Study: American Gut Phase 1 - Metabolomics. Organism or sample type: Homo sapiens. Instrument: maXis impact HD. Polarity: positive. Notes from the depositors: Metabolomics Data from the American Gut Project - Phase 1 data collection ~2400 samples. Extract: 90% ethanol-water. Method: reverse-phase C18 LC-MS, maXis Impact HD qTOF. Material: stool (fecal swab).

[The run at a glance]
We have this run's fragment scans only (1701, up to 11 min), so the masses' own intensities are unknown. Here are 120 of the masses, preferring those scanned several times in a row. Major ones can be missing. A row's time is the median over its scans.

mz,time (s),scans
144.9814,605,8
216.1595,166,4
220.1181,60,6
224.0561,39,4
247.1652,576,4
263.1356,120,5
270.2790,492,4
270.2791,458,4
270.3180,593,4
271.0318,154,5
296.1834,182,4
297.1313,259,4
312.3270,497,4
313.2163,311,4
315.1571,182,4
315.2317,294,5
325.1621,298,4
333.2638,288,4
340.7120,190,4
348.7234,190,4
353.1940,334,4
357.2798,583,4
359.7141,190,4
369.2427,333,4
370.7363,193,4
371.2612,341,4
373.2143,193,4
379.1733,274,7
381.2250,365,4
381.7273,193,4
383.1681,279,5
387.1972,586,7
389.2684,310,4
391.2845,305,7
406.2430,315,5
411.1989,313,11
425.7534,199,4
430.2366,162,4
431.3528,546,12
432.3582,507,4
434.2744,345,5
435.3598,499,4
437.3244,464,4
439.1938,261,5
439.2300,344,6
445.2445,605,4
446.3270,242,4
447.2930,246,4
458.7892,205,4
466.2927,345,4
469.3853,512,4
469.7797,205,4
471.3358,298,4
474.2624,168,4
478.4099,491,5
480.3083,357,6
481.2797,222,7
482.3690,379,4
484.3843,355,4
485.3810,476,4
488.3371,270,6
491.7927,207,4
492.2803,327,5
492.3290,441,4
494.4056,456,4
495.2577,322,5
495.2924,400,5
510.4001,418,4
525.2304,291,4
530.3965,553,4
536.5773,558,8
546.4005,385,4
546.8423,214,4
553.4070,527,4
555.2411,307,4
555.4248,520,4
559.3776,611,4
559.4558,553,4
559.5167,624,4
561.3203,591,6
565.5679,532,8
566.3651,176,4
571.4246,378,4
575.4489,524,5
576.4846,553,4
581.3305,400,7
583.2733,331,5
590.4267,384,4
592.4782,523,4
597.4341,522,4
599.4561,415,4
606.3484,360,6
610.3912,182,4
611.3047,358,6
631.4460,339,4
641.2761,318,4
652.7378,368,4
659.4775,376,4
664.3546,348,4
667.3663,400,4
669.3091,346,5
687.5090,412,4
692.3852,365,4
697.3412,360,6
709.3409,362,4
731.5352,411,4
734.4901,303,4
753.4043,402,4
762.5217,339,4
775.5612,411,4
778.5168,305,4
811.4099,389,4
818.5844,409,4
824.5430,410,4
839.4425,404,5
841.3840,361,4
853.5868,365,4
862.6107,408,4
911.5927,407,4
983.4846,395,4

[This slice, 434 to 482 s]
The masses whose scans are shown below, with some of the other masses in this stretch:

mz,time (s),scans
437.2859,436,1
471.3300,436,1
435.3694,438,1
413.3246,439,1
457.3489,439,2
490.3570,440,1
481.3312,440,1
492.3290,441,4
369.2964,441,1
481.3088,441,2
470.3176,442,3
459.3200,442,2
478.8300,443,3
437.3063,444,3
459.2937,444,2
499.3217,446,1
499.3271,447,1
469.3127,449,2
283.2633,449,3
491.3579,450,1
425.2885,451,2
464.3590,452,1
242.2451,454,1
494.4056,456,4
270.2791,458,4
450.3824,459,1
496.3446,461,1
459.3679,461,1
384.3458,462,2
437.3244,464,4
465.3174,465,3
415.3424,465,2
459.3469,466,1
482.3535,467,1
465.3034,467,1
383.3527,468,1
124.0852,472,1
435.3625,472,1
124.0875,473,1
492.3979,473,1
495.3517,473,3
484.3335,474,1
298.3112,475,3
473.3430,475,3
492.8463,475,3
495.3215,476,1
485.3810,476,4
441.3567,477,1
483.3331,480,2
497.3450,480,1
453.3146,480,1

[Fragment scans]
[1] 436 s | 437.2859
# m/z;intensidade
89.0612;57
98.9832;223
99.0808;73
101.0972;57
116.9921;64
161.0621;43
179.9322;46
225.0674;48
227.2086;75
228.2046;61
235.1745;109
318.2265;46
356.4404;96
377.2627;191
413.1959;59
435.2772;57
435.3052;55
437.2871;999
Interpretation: The ion is C23H42NaO6+. A better scan would help confirm this.

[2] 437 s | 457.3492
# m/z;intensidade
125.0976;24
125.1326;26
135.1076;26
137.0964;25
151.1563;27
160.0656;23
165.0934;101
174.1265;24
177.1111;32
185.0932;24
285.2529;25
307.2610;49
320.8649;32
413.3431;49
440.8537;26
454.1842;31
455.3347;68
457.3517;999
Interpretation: Tentative composition C26H49O6+. A better scan would help confirm this.

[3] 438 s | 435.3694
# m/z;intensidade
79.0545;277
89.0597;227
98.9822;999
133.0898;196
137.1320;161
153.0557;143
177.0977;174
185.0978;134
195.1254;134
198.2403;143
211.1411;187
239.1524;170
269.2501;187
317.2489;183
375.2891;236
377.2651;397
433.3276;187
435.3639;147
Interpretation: The ion is C24H51O6+. A better scan would help confirm this. Some main peaks are unassigned, so the spectrum may be mixed.

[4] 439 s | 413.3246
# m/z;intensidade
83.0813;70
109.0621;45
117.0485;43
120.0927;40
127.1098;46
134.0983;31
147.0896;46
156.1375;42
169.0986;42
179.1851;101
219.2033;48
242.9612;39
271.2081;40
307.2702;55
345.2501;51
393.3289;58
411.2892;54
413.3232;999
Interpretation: Tentative composition C24H45O5+. A better scan would help confirm this.

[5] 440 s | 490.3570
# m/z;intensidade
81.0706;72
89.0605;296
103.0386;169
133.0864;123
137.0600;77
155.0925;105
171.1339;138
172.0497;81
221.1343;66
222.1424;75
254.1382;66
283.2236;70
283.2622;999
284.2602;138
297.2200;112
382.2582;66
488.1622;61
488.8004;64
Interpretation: Small ions: 103.0386 C4H7O3+, 89.0605 C4H9O2+, 81.0706 C6H9+. Commonly read as 89.0605 (polyethylene glycol unit), though other structures fit.

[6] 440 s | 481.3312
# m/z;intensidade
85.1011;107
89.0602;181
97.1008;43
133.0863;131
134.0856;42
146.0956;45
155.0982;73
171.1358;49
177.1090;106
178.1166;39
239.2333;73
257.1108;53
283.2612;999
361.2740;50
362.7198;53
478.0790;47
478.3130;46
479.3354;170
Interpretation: Tentative composition C29H46NaO4+. This ion alone may not settle the call. (p = 0.52).
Peak formulas, by exact mass:
- 361.2740 C23H37O3+
- 283.2612 C18H35O2+
- 97.1008 C7H13+
- 85.1011 C6H13+

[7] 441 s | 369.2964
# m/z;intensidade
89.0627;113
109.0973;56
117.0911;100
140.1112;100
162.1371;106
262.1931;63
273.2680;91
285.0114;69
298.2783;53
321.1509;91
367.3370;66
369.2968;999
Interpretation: The ion is C20H42NaO4+. This ion alone may not settle the call.

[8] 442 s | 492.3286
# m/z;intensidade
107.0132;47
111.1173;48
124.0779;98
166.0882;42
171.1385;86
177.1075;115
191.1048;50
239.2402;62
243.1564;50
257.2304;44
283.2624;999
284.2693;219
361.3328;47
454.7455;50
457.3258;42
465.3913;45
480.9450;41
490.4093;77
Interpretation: Tentative composition C28H46NO6+. A better scan would help confirm this. (p = 0.71).
Peak formulas, by exact mass:
- 283.2624 C18H35O2+
- 171.1385 C10H19O2+
- 111.1173 C8H15+

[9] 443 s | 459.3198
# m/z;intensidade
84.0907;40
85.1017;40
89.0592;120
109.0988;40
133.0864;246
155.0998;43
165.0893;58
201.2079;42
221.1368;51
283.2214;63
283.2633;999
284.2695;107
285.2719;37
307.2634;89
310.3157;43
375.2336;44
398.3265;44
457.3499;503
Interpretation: Small ions: 89.0592 C4H9O2+.

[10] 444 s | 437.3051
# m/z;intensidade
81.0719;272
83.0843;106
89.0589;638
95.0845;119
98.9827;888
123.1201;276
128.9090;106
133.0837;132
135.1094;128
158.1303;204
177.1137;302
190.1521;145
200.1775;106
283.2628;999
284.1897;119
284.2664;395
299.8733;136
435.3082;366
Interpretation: Tentative composition C29H41O3+.

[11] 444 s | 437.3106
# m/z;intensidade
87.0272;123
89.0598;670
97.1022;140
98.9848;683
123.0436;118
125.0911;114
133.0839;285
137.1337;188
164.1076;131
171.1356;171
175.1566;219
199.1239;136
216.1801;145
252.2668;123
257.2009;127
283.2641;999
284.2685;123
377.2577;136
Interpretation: Tentative composition C22H45O8+.

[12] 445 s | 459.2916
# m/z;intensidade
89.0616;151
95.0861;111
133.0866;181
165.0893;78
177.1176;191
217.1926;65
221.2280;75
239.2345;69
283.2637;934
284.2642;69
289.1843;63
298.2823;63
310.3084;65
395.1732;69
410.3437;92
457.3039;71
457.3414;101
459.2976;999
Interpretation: Small ions: 95.0861 C7H11+.

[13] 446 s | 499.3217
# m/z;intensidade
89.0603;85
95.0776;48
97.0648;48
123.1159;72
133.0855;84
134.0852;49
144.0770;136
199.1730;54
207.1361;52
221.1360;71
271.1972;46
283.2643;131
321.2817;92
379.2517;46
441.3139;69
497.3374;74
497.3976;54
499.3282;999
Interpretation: Small ions: 123.1159 C9H15+, 97.0648 C6H9O+, 89.0603 C4H9O2+. Commonly read as 89.0603 (polyethylene glycol unit), though other structures fit.

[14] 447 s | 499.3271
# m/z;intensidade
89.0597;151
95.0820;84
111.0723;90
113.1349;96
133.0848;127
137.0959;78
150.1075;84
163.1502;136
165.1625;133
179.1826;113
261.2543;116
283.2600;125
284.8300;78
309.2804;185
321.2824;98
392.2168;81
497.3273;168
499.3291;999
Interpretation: Tentative composition C28H43N4O4+. The call may need more than this one scan.

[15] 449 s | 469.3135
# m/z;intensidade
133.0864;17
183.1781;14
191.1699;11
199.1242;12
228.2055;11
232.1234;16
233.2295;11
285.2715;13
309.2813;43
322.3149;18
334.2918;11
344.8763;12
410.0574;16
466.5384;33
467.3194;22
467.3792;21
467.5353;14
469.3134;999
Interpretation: Tentative composition C24H46NaO7+. This ion alone may not settle the call.

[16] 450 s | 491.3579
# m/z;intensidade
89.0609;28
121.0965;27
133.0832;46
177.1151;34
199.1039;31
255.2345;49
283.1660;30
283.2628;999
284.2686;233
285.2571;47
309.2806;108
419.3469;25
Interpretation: Tentatively CCCCCCCCCCCCCCCC(=O)OCCOCCOCCOCCOCC(=O)O or a related isomer (C26H50O8, [M+H]+). A better scan would help confirm this. (p = 0.67).
Peak formulas, by exact mass:
- 283.2628 C18H35O2+

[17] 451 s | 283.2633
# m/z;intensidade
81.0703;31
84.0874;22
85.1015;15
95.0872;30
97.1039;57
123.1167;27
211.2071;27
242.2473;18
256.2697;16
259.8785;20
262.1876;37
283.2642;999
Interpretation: C18H35O2+; most likely C18H34O2 as [M+H]+. No structure assigned.

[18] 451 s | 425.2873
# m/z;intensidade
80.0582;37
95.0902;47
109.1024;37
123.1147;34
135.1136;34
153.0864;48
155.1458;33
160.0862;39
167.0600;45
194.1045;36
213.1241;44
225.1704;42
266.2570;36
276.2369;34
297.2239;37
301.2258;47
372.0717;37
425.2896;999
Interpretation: Tentative composition C22H42NaO6+.

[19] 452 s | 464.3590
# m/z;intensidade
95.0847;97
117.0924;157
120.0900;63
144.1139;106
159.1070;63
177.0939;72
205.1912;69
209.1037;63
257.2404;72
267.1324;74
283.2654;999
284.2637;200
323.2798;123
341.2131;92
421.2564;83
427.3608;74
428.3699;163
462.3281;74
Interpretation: Tentative composition C24H50NO7+. A better scan would help confirm this.

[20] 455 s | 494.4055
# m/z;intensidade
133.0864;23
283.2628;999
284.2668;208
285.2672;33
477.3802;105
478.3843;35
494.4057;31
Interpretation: The ion is C26H56NO7+. Some main peaks are unassigned, so the spectrum may be mixed.

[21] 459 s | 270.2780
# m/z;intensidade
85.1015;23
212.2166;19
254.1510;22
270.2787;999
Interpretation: Tentative composition C17H36NO+.

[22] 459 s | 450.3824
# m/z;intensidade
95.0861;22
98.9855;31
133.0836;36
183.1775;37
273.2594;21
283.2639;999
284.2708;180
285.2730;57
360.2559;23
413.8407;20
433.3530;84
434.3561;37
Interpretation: The ion is C24H52NO6+. Some main peaks are unassigned, so the spectrum may be mixed.

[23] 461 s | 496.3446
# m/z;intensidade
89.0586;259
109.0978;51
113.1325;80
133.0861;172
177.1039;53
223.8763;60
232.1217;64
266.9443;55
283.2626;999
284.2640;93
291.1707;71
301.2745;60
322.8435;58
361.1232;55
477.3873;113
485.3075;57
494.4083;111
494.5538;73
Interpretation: Small ions: 113.1325 C8H17+, 89.0586 C4H9O2+. Commonly read as 89.0586 (polyethylene glycol unit), though other structures fit.

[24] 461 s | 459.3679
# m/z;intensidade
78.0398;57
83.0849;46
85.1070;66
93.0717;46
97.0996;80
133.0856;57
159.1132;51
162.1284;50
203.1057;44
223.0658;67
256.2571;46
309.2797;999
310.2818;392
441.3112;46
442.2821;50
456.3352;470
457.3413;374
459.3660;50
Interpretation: C26H51O6+; most likely C26H50O6 as [M+H]+. No structure assigned. Some main peaks are unassigned, so the spectrum may be mixed.

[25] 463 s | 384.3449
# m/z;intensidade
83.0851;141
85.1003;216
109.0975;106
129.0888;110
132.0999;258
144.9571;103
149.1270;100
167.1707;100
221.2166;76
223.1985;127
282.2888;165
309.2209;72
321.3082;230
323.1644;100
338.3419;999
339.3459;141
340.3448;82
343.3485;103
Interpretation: The ion is C23H46NO3+. A better scan would help confirm this. (p = 0.93).
Peak formulas, by exact mass:
- 338.3419 C22H44NO+ loss of CH2O2
- 85.1003 C6H13+
- 83.0851 C6H11+

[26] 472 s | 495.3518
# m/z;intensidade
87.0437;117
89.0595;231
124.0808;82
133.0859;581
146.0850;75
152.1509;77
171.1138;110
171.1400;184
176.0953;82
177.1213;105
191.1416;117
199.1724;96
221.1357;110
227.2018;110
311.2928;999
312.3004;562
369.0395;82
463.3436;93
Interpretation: Tentative composition C25H51O9+. (p = 0.58).
Possible structures for C25H50O9 [M+H]+ (probability):
- CCCCCCCCCOCCOCCOCCOCCOCCOCCOCCOC(C)=O: 0.06
- CCCCCCCCCCCC(=O)OCCOCCOCCOCCOCCOCC(O)CO: 0.04
- something else: 0.90
Peak formulas, by exact mass:
- 311.2928 C20H39O2+
- 191.1416 C13H19O+
- 89.0595 C4H9O2+
- 87.0437 C4H7O2+

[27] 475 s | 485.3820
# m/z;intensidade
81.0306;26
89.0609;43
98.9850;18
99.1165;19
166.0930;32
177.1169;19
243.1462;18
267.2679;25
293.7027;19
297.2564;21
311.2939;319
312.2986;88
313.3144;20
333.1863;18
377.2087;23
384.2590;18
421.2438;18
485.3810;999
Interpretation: Tentative composition C28H53O6+. A better scan would help confirm this. (p = 0.81).
Possible structures for C28H52O6 [M+H]+ (probability):
- C=C(C)C(=O)OCCOCCOCCOC(=O)CCCCCCCCCCCCCCCCC: 0.15
- something else: 0.85
Peak formulas, by exact mass:
- 485.3810 precursor
- 311.2939 C20H39O2+
- 267.2679 C18H35O+
- 99.1165 C7H15+

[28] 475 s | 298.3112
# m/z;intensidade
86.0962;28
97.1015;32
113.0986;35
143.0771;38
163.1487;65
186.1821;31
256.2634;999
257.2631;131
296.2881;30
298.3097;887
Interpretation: C19H40NO+; most likely C19H39NO as [M+H]+. No structure assigned. (p = 0.87).
Peak formulas, by exact mass:
- 298.3097 precursor
- 256.2634 C16H34NO+ loss of C3H6
- 163.1487 C12H19+

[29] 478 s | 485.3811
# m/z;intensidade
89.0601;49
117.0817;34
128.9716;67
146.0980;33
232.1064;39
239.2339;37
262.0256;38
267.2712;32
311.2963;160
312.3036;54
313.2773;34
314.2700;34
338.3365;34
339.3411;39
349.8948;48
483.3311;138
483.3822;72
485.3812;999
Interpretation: Tentative composition C28H53O6+. A better scan would help confirm this.

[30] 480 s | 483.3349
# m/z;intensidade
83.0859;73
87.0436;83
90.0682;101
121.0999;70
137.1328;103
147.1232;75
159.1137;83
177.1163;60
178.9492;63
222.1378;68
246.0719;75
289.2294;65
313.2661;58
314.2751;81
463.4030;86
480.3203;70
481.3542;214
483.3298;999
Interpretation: Small ions: 147.1232 C5H15N4O+, 137.1328 C10H17+, 87.0436 C4H7O2+, 83.0859 C6H11+.

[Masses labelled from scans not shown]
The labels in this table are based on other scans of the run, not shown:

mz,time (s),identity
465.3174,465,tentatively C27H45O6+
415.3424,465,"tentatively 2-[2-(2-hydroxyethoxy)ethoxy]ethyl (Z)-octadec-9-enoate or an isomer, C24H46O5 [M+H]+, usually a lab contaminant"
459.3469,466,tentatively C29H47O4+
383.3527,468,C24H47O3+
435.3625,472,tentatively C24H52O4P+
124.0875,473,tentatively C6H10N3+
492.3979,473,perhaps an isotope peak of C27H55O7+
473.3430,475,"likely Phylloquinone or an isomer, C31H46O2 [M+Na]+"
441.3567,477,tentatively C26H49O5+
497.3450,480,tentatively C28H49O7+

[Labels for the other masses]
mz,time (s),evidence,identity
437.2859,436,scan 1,probably C23H42NaO6+
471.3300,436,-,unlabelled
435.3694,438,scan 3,probably C24H51O6+ (the spectrum may be mixed)
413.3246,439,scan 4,tentatively C24H45O5+
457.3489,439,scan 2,tentatively C26H49O6+
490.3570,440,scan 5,unlabelled
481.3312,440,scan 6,tentatively C29H46NaO4+
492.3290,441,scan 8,tentatively C28H46NO6+
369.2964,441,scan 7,probably C20H42NaO4+
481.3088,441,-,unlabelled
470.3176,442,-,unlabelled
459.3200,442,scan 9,unlabelled
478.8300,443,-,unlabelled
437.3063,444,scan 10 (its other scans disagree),tentatively C29H41O3+
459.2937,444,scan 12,unlabelled
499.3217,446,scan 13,unlabelled
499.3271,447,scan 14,tentatively C28H43N4O4+
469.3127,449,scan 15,tentatively C24H46NaO7+
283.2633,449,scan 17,probably C18H34O2 [M+H]+
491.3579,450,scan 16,"tentatively CCCCCCCCCCCCCCCC(=O)OCCOCCOCCOCCOCC(=O)O or an isomer, C26H50O8 [M+H]+, usually a lab contaminant"
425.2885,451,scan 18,tentatively C22H42NaO6+
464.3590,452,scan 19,tentatively C24H50NO7+
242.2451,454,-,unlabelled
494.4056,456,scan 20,probably C26H56NO7+ (the spectrum may be mixed)
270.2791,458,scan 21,tentatively C17H36NO+
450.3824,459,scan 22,probably C24H52NO6+ (the spectrum may be mixed)
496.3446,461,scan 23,unlabelled
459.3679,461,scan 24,probably C26H50O6 [M+H]+ (the spectrum may be mixed)
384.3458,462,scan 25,probably C23H46NO3+
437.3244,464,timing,"probably [M+Na]+ of the molecule that gives 415.3424 (C24H46O5), usually a lab contaminant"
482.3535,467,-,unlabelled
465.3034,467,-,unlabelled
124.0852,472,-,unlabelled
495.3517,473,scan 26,tentatively C25H51O9+
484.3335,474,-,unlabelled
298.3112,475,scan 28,probably C19H39NO [M+H]+
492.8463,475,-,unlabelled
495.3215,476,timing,probably [M+2Na-H]+ of the molecule that gives 473.3430 (likely Phylloquinone or an isomer)
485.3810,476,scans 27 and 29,tentatively C28H53O6+
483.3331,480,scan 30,unlabelled
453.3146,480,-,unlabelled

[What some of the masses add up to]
- At 465 s, 2 masses probably come from one molecule, tentatively 2-[2-(2-hydroxyethoxy)ethoxy]ethyl (Z)-octadec-9-enoate or an isomer (C24H46O5), usually a lab contaminant: 415.3424 [M+H]+ and 437.3244 [M+Na]+.
- At 475 s, 2 masses probably come from one molecule, likely Phylloquinone or an isomer (C31H46O2): 473.3430 [M+Na]+ and 495.3215 [M+2Na-H]+.